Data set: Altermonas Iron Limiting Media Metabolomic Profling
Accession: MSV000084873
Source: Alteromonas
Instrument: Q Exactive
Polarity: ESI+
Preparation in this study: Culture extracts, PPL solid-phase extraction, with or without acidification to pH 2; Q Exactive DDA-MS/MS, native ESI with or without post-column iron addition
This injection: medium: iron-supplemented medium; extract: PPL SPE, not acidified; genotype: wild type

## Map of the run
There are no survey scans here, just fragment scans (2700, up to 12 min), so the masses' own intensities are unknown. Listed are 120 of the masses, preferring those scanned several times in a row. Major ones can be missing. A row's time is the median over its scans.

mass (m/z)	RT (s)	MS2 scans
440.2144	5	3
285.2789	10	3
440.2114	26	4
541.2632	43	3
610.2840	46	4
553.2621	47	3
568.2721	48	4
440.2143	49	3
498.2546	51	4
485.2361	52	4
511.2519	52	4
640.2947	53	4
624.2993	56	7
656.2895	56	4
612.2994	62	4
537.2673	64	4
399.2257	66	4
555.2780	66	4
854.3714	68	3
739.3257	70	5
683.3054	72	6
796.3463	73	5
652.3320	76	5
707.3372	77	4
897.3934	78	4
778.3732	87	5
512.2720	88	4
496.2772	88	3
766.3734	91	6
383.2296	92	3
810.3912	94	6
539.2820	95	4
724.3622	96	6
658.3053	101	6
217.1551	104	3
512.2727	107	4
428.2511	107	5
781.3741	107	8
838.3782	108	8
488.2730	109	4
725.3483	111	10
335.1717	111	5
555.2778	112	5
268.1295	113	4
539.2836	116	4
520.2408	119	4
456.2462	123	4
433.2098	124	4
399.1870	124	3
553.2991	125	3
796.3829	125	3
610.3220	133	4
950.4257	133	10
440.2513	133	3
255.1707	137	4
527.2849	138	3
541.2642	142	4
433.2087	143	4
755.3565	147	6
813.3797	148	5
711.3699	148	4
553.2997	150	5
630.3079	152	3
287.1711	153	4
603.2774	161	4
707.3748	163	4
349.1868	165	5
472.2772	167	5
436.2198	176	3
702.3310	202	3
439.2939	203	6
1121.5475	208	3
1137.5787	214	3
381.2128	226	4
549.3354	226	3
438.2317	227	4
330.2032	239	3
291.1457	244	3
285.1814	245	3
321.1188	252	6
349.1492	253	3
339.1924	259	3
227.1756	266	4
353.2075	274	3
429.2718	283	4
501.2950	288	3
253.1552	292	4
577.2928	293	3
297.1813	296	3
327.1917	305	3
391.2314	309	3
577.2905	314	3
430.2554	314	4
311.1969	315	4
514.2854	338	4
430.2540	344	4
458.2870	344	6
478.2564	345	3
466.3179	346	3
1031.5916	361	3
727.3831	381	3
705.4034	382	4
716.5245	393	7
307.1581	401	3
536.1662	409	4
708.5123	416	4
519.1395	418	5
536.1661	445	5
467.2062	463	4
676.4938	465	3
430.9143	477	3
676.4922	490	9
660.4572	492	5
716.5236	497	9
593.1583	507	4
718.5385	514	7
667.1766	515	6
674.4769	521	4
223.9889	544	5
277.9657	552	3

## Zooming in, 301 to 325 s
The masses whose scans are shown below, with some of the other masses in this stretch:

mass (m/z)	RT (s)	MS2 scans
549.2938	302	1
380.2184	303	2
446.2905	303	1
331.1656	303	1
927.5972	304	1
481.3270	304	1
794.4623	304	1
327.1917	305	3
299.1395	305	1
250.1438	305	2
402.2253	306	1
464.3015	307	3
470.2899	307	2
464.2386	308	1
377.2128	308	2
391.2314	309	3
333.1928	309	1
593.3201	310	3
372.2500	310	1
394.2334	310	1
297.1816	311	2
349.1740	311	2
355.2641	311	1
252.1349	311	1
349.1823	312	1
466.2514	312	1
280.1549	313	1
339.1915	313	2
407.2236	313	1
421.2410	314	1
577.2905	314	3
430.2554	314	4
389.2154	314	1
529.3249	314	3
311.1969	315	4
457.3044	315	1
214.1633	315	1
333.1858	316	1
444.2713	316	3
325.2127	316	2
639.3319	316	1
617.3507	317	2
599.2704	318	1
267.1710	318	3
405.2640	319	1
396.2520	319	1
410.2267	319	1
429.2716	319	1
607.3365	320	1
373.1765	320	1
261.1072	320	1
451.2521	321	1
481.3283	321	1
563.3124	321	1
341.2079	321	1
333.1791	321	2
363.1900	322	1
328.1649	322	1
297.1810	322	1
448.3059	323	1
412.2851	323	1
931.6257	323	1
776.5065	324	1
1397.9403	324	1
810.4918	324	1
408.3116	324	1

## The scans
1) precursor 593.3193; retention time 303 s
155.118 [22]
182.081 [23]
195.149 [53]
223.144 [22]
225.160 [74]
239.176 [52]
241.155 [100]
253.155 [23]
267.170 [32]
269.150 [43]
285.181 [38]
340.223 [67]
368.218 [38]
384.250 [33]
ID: Ion formula probably C29H45N4O9+. This scan alone may not settle the call. Confidence 0.74.
Peak assignments:
- 384.250 C19H34N3O5+
- 368.218 C18H30N3O5+
- 340.223 C17H30N3O4+
- 285.181 C14H25N2O4+
- 269.150 C13H21N2O4+
- 267.170 C14H23N2O3+
- 253.155 C13H21N2O3+
- 241.155 C12H21N2O3+
- 239.176 C13H23N2O2+
- 225.160 C12H21N2O2+
- 223.144 C12H19N2O2+
- 195.149 C11H19N2O+
- 182.081 C9H12NO3+
- 155.118 C8H15N2O+

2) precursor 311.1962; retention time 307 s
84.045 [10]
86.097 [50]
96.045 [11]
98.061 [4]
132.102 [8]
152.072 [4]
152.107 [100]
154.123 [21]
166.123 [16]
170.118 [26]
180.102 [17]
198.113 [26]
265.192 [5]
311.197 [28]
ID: Composition C16H27N2O4+; not identified further. Confidence 0.98. Class: Carboxylic acids and derivatives.
Peak assignments:
- 311.197 C16H27N2O4+ (precursor)
- 265.192 C15H25N2O2+
- 198.113 C10H16NO3+
- 180.102 C10H14NO2+
- 170.118 C9H16NO2+
- 166.123 C10H16NO+
- 154.123 C9H16NO+
- 152.107 C9H14NO+
- 152.072 C8H10NO2+
- 132.102 C6H14NO2+
- 98.061 C5H8NO+
- 96.045 C5H6NO+
- 86.097 C5H12N+
- 84.045 C4H6NO+

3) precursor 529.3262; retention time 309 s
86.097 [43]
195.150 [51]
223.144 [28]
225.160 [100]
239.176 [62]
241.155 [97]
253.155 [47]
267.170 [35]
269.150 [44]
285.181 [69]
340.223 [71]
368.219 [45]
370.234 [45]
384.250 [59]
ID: By mass alone: 86.097 C5H12N+. No confident formula. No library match.

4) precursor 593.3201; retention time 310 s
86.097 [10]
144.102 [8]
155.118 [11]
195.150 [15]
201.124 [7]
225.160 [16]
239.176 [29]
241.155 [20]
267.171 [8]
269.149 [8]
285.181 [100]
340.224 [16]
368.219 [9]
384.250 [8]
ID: Ion formula probably C29H45N4O9+. Confidence 0.77.
Peak assignments:
- 384.250 C19H34N3O5+
- 368.219 C18H30N3O5+
- 340.224 C17H30N3O4+
- 285.181 C14H25N2O4+
- 269.149 C13H21N2O4+
- 267.171 C14H23N2O3+
- 241.155 C12H21N2O3+
- 239.176 C13H23N2O2+
- 225.160 C12H21N2O2+
- 201.124 C9H17N2O3+
- 195.150 C11H19N2O+
- 155.118 C8H15N2O+
- 144.102 C7H14NO2+
- 86.097 C5H12N+

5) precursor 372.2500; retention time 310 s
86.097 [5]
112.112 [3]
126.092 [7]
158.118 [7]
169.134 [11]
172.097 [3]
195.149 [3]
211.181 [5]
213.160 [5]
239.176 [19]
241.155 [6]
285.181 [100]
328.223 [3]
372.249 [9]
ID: Ion formula probably C18H34N3O5+. This scan alone may not settle the call. Confidence 0.81.
Peak assignments:
- 372.249 C18H34N3O5+ (precursor)
- 285.181 C14H25N2O4+
- 241.155 C12H21N2O3+
- 239.176 C13H23N2O2+
- 213.160 C11H21N2O2+
- 211.181 C12H23N2O+
- 169.134 C9H17N2O+
- 158.118 C8H16NO2+
- 126.092 C7H12NO+
- 86.097 C5H12N+

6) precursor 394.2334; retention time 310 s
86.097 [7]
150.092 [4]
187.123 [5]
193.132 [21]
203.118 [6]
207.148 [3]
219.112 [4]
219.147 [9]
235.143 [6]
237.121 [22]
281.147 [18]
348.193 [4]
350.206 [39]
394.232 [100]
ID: Ion formula probably C18H33N3NaO5+. Confidence 0.72.
Peak assignments:
- 394.232 C18H33N3NaO5+ (precursor)
- 350.206 C16H29N3NaO4+
- 281.147 C12H22N2NaO4+
- 237.121 C10H18N2NaO3+
- 235.143 C11H20N2NaO2+
- 219.147 C11H20N2NaO+
- 219.112 C10H16N2NaO2+
- 207.148 C10H20N2NaO+
- 203.118 C12H15N2O+
- 193.132 C9H18N2NaO+
- 187.123 C12H15N2+
- 150.092 C9H12NO+
- 86.097 C5H12N+

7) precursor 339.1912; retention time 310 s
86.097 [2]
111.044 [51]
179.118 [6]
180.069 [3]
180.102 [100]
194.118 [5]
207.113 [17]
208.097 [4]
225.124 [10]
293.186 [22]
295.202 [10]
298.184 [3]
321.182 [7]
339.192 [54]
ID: Composition C17H27N2O5+; not identified further. Confidence 0.99. Class: Carboxylic acids and derivatives.
Peak assignments:
- 339.192 C17H27N2O5+ (precursor)
- 321.182 C17H25N2O4+
- 295.202 C16H27N2O3+
- 293.186 C16H25N2O3+
- 225.124 C11H17N2O3+
- 208.097 C11H14NO3+
- 207.113 C11H15N2O2+
- 194.118 C11H16NO2+
- 180.102 C10H14NO2+
- 179.118 C10H15N2O+
- 111.044 C6H7O2+

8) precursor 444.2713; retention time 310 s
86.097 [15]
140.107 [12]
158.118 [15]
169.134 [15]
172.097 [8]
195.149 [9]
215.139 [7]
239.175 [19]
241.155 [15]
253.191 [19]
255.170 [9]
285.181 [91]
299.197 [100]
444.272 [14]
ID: Ion C21H38N3O7+, likely [M+H]+ of C21H37N3O7; structure open. Confidence 0.86. Class: Carboxylic acids and derivatives.
Peak assignments:
- 444.272 C21H38N3O7+ (precursor)
- 299.197 C15H27N2O4+
- 285.181 C14H25N2O4+
- 255.170 C13H23N2O3+
- 253.191 C14H25N2O2+
- 241.155 C12H21N2O3+
- 239.175 C13H23N2O2+
- 215.139 C10H19N2O3+
- 195.149 C11H19N2O+
- 172.097 C8H14NO3+
- 169.134 C9H17N2O+
- 158.118 C8H16NO2+
- 140.107 C8H14NO+
- 86.097 C5H12N+

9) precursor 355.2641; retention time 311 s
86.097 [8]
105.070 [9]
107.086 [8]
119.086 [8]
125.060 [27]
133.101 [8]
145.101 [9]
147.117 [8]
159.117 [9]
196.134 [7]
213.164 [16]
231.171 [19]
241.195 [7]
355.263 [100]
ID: By mass alone: 159.117 C12H15+, 147.117 C11H15+, 145.101 C11H13+, 133.101 C10H13+, 125.060 C7H9O2+, 119.086 C9H11+, 107.086 C8H11+, 105.070 C8H9+, 86.097 C5H12N+. No confident formula. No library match.

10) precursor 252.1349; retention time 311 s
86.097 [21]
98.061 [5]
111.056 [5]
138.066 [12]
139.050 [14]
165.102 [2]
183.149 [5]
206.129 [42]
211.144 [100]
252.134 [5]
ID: Ion formula probably C12H18N3O3+. Much of the strong signal is not assigned to this ion.

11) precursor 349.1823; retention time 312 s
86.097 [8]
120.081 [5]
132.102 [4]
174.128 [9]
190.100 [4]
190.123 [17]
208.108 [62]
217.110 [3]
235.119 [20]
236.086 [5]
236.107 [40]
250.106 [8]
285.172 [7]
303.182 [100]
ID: By mass alone: 86.097 C5H12N+. No confident formula. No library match.

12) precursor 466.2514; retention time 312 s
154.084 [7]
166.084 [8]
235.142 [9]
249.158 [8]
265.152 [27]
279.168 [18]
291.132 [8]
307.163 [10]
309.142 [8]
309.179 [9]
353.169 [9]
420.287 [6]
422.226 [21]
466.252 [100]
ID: Appears at about the same time as scan 8, and the two masses fit one molecule, C21H37N3O7, as [M+H]+ there and [M+Na]+ here. So this ion is probably C21H37N3NaO7+.
Peak assignments:
- 466.252 C21H37N3NaO7+ (precursor)
- 422.226 C19H33N3NaO6+
- 353.169 C15H26N2NaO6+
- 309.179 C14H26N2NaO4+
- 309.142 C13H22N2NaO5+
- 307.163 C14H24N2NaO4+
- 291.132 C13H20N2NaO4+
- 279.168 C13H24N2NaO3+
- 265.152 C12H22N2NaO3+
- 249.158 C12H22N2NaO2+
- 235.142 C11H20N2NaO2+
- 166.084 C7H13NNaO2+
- 154.084 C6H13NNaO2+

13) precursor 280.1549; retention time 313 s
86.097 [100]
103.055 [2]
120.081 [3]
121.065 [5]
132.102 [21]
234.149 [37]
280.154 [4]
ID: Composition C15H22NO4+; not identified further. Confidence 1.00. Class: Carboxylic acids and derivatives.
Peak assignments:
- 280.154 C15H22NO4+ (precursor)
- 234.149 C14H20NO2+
- 132.102 C6H14NO2+
- 121.065 C8H9O+
- 86.097 C5H12N+

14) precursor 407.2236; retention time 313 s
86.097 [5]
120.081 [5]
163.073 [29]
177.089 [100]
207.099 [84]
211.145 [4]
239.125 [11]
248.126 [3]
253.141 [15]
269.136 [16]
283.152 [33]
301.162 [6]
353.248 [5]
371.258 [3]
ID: Ion C15H31N6O7+, likely [M+H]+ of C15H30N6O7; structure open. Confidence 0.75.
Possible structures for C15H30N6O7 [M+H]+ (probability):
- COCOCN(COC)c1nc(N(CO)COC)nc(N(COC)COC)n1: 0.49
- not listed: 0.51
Peak assignments:
- 301.162 C11H21N6O4+
- 283.152 C10H23N2O7+
- 269.136 C9H21N2O7+
- 253.141 C9H21N2O6+
- 239.125 C8H19N2O6+
- 211.145 C11H19N2O2+
- 207.099 C8H11N6O+
- 177.089 C7H9N6+
- 163.073 C6H7N6+
- 120.081 C8H10N+
- 86.097 C5H12N+

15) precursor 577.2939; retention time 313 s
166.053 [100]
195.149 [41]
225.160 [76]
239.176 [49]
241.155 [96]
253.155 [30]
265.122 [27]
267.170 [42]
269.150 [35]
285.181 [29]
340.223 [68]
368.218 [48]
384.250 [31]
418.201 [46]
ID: No confident formula. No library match.

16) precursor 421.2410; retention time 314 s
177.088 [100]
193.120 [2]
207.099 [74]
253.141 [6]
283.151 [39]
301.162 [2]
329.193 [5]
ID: Likely COCOCN(COC)c1nc(N(COC)COC)nc(N(COC)COC)n1 (C16H32N6O7, [M+H]+). Confidence 0.76. Class: Organonitrogen compounds.
Possible structures for C16H32N6O7 [M+H]+ (probability):
- COCOCN(COC)c1nc(N(COC)COC)nc(N(COC)COC)n1: 0.76
- not listed: 0.24
Peak assignments:
- 329.193 C13H25N6O4+
- 283.151 C10H23N2O7+
- 253.141 C9H21N2O6+
- 207.099 C8H11N6O+
- 177.088 C7H9N6+

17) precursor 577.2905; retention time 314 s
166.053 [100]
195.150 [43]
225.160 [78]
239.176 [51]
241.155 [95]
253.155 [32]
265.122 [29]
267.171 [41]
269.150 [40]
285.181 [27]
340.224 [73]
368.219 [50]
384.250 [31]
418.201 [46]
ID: No confident formula. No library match.

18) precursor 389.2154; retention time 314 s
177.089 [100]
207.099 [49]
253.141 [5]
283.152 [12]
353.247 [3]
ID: Ion C15H29N6O6+, likely [M+H]+ of C15H28N6O6; structure open. Confidence 0.88.
Possible structures for C15H28N6O6 [M+H]+ (probability):
- COCN(COC)c1nc(N(COC)COC)nc(N2COC(C)OC2)n1: 0.10
- COCN(COC)c1nc(N(COC)COC)nc(N(COC)C(C)=O)n1 (in silico): 0.03
- not listed: 0.87
Peak assignments:
- 283.152 C11H19N6O3+
- 207.099 C8H11N6O+
- 177.089 C7H9N6+

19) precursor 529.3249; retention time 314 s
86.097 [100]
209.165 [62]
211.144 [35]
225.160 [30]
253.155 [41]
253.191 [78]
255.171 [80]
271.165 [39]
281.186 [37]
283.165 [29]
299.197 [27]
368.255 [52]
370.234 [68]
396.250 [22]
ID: By mass alone: 86.097 C5H12N+. No confident formula. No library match.

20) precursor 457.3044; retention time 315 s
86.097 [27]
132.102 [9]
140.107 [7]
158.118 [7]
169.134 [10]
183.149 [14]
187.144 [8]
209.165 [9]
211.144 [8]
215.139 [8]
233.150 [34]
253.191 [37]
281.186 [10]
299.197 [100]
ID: By mass alone: 169.134 C9H17N2O+, 140.107 C8H14NO+, 86.097 C5H12N+. Ranked ion formulas (unconfirmed): C27H41N2O4+ 0.27; C22H41N4O6+ 0.15. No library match.

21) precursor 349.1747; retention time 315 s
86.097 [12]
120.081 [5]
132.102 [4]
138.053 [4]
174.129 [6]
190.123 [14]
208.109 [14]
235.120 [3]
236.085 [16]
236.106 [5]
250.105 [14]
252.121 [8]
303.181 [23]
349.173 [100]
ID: Ion C16H26N2NaO5+, likely [M+Na]+ of C16H26N2O5; structure open. This scan alone may not settle the call. Confidence 0.80.
Peak assignments:
- 349.173 C16H26N2NaO5+ (precursor)
- 252.121 C11H19NNaO4+
- 250.105 C11H17NNaO4+
- 190.123 C12H16NO+
- 174.129 C12H16N+
- 138.053 C5H9NNaO2+
- 132.102 C6H14NO2+
- 120.081 C8H10N+
- 86.097 C5H12N+

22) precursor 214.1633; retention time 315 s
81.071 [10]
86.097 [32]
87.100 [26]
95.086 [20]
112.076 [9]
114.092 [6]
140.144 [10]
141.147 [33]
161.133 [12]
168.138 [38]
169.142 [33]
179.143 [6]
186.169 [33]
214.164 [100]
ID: Precursor loses CO to 186.169, CH3NO to 169.142. By mass alone: 140.144 C9H18N+, 95.086 C7H11+, 86.097 C5H12N+, 81.071 C6H9+. No confident formula. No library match.

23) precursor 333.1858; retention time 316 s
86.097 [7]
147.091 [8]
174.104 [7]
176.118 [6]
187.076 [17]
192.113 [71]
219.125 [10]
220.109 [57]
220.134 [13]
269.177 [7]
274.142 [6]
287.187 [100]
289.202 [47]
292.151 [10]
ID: By mass alone: 86.097 C5H12N+. No confident formula. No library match.

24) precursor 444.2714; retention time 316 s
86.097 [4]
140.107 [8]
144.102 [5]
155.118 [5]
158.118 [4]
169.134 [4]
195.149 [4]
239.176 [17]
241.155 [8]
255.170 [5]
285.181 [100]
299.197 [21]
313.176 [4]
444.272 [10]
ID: Ion C21H38N3O7+, likely [M+H]+ of C21H37N3O7; structure open. Confidence 0.87. Class: Carboxylic acids and derivatives.
Peak assignments:
- 444.272 C21H38N3O7+ (precursor)
- 299.197 C15H27N2O4+
- 285.181 C14H25N2O4+
- 255.170 C13H23N2O3+
- 241.155 C12H21N2O3+
- 239.176 C13H23N2O2+
- 158.118 C8H16NO2+
- 155.118 C8H15N2O+
- 144.102 C7H14NO2+
- 140.107 C8H14NO+

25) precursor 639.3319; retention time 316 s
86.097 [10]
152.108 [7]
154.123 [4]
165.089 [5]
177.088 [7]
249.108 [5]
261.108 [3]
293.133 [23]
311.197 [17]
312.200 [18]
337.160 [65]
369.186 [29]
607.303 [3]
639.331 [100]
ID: By mass alone: 154.123 C9H16NO+, 152.108 C9H14NO+, 86.097 C5H12N+. No confident formula. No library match.

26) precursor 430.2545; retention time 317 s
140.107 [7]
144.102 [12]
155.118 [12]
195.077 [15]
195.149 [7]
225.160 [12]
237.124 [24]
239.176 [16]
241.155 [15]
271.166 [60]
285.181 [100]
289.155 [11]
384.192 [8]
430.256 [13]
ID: Ion C20H36N3O7+, likely [M+H]+ of C20H35N3O7; structure open. Confidence 0.95. Class: Carboxylic acids and derivatives.
Peak assignments:
- 430.256 C20H36N3O7+ (precursor)
- 285.181 C14H25N2O4+
- 271.166 C13H23N2O4+
- 241.155 C12H21N2O3+
- 239.176 C13H23N2O2+
- 237.124 C12H17N2O3+
- 225.160 C12H21N2O2+
- 195.149 C11H19N2O+
- 195.077 C9H11N2O3+
- 155.118 C8H15N2O+
- 144.102 C7H14NO2+
- 140.107 C8H14NO+

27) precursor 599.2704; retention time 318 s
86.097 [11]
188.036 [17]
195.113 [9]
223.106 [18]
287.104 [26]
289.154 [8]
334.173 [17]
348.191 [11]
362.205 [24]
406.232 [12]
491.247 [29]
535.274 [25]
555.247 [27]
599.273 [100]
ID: By mass alone: 86.097 C5H12N+. No confident formula. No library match.

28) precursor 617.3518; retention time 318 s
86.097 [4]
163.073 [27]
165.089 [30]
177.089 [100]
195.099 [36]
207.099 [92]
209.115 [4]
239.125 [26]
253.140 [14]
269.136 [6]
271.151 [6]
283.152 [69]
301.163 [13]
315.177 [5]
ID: Ion formula probably C23H45N12O8+. Confidence 0.60.
Possible structures for C23H44N12O8 [M+H]+ (probability):
- COCN(COC)c1nc(NCNc2nc(N(COC)COC)nc(N(COC)COC)n2)nc(N(COC)COC)n1: 0.21
- not listed: 0.79
Peak assignments:
- 269.136 C10H17N6O3+
- 207.099 C8H11N6O+
- 195.099 C7H11N6O+
- 177.089 C7H9N6+
- 165.089 C6H9N6+
- 163.073 C6H7N6+

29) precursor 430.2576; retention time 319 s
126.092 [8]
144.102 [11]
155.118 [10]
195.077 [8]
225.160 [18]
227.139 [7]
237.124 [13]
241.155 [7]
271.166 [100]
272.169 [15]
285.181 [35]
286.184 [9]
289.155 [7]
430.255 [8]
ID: Ion C20H36N3O7+, likely [M+H]+ of C20H35N3O7; structure open. Confidence 0.88. Class: Carboxylic acids and derivatives.
Peak assignments:
- 430.255 C20H36N3O7+ (precursor)
- 285.181 C14H25N2O4+
- 271.166 C13H23N2O4+
- 241.155 C12H21N2O3+
- 237.124 C12H17N2O3+
- 227.139 C11H19N2O3+
- 225.160 C12H21N2O2+
- 195.077 C9H11N2O3+
- 155.118 C8H15N2O+
- 144.102 C7H14NO2+
- 126.092 C7H12NO+

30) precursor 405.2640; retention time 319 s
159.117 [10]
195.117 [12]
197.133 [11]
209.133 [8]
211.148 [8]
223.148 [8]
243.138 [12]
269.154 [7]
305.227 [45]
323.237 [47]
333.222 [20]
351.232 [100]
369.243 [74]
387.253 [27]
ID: [M+H]+, C24H36O5, CC(CCC(=O)O)C1CCC2C3C(=O)CC4CC(O)CCC4(C)C3CC(=O)C12C, 3a-7,12-diketo-cholanic-acid [level 2]. Compound class: Lipids and lipid-like molecules > Steroids and steroid derivatives.
Peak assignments:
- 387.253 C24H35O4+
- 369.243 C24H33O3+
- 351.232 C24H31O2+
- 333.222 C24H29O+
- 323.237 C23H31O+
- 305.227 C23H29+
- 243.138 C16H19O2+
- 211.148 C16H19+
- 209.133 C16H17+
- 197.133 C15H17+
- 195.117 C15H15+
- 159.117 C12H15+

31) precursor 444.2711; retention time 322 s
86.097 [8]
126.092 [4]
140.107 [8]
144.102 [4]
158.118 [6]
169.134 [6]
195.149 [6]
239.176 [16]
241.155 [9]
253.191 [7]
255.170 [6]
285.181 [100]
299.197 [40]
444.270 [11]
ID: Ion C21H38N3O7+, likely [M+H]+ of C21H37N3O7; structure open. Confidence 0.87. Class: Carboxylic acids and derivatives.
Peak assignments:
- 444.270 C21H38N3O7+ (precursor)
- 299.197 C15H27N2O4+
- 285.181 C14H25N2O4+
- 255.170 C13H23N2O3+
- 253.191 C14H25N2O2+
- 241.155 C12H21N2O3+
- 239.176 C13H23N2O2+
- 195.149 C11H19N2O+
- 169.134 C9H17N2O+
- 158.118 C8H16NO2+
- 144.102 C7H14NO2+
- 140.107 C8H14NO+
- 126.092 C7H12NO+
- 86.097 C5H12N+

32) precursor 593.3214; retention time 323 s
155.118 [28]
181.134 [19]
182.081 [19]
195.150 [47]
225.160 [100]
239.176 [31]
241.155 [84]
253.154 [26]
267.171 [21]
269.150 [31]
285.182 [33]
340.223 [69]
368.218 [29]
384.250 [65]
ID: No confident formula. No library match.

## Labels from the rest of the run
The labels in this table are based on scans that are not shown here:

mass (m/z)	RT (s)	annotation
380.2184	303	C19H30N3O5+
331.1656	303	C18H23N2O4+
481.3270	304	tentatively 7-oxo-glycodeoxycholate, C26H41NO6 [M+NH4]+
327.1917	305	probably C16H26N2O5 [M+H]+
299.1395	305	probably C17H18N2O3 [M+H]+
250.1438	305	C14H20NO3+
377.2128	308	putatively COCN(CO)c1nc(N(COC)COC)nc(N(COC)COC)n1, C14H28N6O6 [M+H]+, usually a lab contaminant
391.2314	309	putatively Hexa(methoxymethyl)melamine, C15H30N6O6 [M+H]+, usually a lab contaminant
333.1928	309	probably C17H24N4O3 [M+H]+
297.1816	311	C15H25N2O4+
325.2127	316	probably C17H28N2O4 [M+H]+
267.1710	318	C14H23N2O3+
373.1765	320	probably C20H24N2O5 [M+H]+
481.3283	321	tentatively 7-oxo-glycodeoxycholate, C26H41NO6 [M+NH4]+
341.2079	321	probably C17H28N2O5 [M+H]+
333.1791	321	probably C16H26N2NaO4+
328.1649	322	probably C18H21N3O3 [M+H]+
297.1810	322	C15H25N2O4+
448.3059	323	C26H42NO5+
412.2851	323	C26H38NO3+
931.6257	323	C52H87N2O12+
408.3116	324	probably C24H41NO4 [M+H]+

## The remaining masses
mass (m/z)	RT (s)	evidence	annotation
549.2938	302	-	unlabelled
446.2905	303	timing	probably [M+H-H2O]+ of the molecule that gives 481.3270 (tentatively 7-oxo-glycodeoxycholate)
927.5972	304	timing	probably [2M+H]+ of the molecule that gives 481.3270 (tentatively 7-oxo-glycodeoxycholate)
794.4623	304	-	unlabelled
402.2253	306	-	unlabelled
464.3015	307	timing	probably [M+H]+ of the molecule that gives 481.3270 (tentatively 7-oxo-glycodeoxycholate)
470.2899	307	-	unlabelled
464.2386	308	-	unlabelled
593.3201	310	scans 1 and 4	tentatively C29H45N4O9+
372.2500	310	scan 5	tentatively C18H34N3O5+
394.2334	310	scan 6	tentatively C18H33N3NaO5+
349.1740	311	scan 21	probably C16H26N2O5 [M+Na]+
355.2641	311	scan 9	unlabelled
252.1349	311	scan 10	tentatively C12H18N3O3+ (the spectrum may be mixed)
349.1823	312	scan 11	unlabelled
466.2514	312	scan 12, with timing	probably [M+Na]+ of the molecule that gives 444.2713 (C21H37N3O7)
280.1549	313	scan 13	C15H22NO4+
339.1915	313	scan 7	C17H27N2O5+
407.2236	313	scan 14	probably C15H30N6O7 [M+H]+
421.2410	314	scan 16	likely COCOCN(COC)c1nc(N(COC)COC)nc(N(COC)COC)n1, C16H32N6O7 [M+H]+, usually a lab contaminant
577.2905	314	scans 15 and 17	unlabelled
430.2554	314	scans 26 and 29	probably C20H35N3O7 [M+H]+
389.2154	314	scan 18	probably C15H28N6O6 [M+H]+
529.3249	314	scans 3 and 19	unlabelled
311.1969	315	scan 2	C16H27N2O4+
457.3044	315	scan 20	unlabelled
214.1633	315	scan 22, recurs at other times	unlabelled (perhaps background, or a peak's tail)
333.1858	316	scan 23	unlabelled
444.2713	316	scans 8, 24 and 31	probably C21H37N3O7 [M+H]+
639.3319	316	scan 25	unlabelled
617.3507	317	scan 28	tentatively C23H45N12O8+
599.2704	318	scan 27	unlabelled
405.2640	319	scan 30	putatively 3a-7,12-diketo-cholanic-acid, C24H36O5 [M+H]+
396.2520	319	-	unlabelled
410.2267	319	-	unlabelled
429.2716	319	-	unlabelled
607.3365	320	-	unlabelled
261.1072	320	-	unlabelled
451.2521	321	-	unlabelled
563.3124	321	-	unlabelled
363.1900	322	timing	probably [M+Na]+ of the molecule that gives 341.2079 (C17H28N2O5)
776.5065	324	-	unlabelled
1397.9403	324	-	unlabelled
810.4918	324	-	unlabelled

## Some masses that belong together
- At 304 s, 4 masses probably come from one molecule, tentatively 7-oxo-glycodeoxycholate (C26H41NO6): 481.3270 [M+NH4]+, 464.3015 [M+H]+, 446.2905 [M+H-H2O]+ and 927.5972 [2M+H]+.
- At 316 s, 2 masses probably come from one molecule, C21H37N3O7: 444.2713 [M+H]+ and 466.2514 [M+Na]+.
- At 321 s, 2 masses probably come from one molecule, C17H28N2O5: 341.2079 [M+H]+ and 363.1900 [M+Na]+.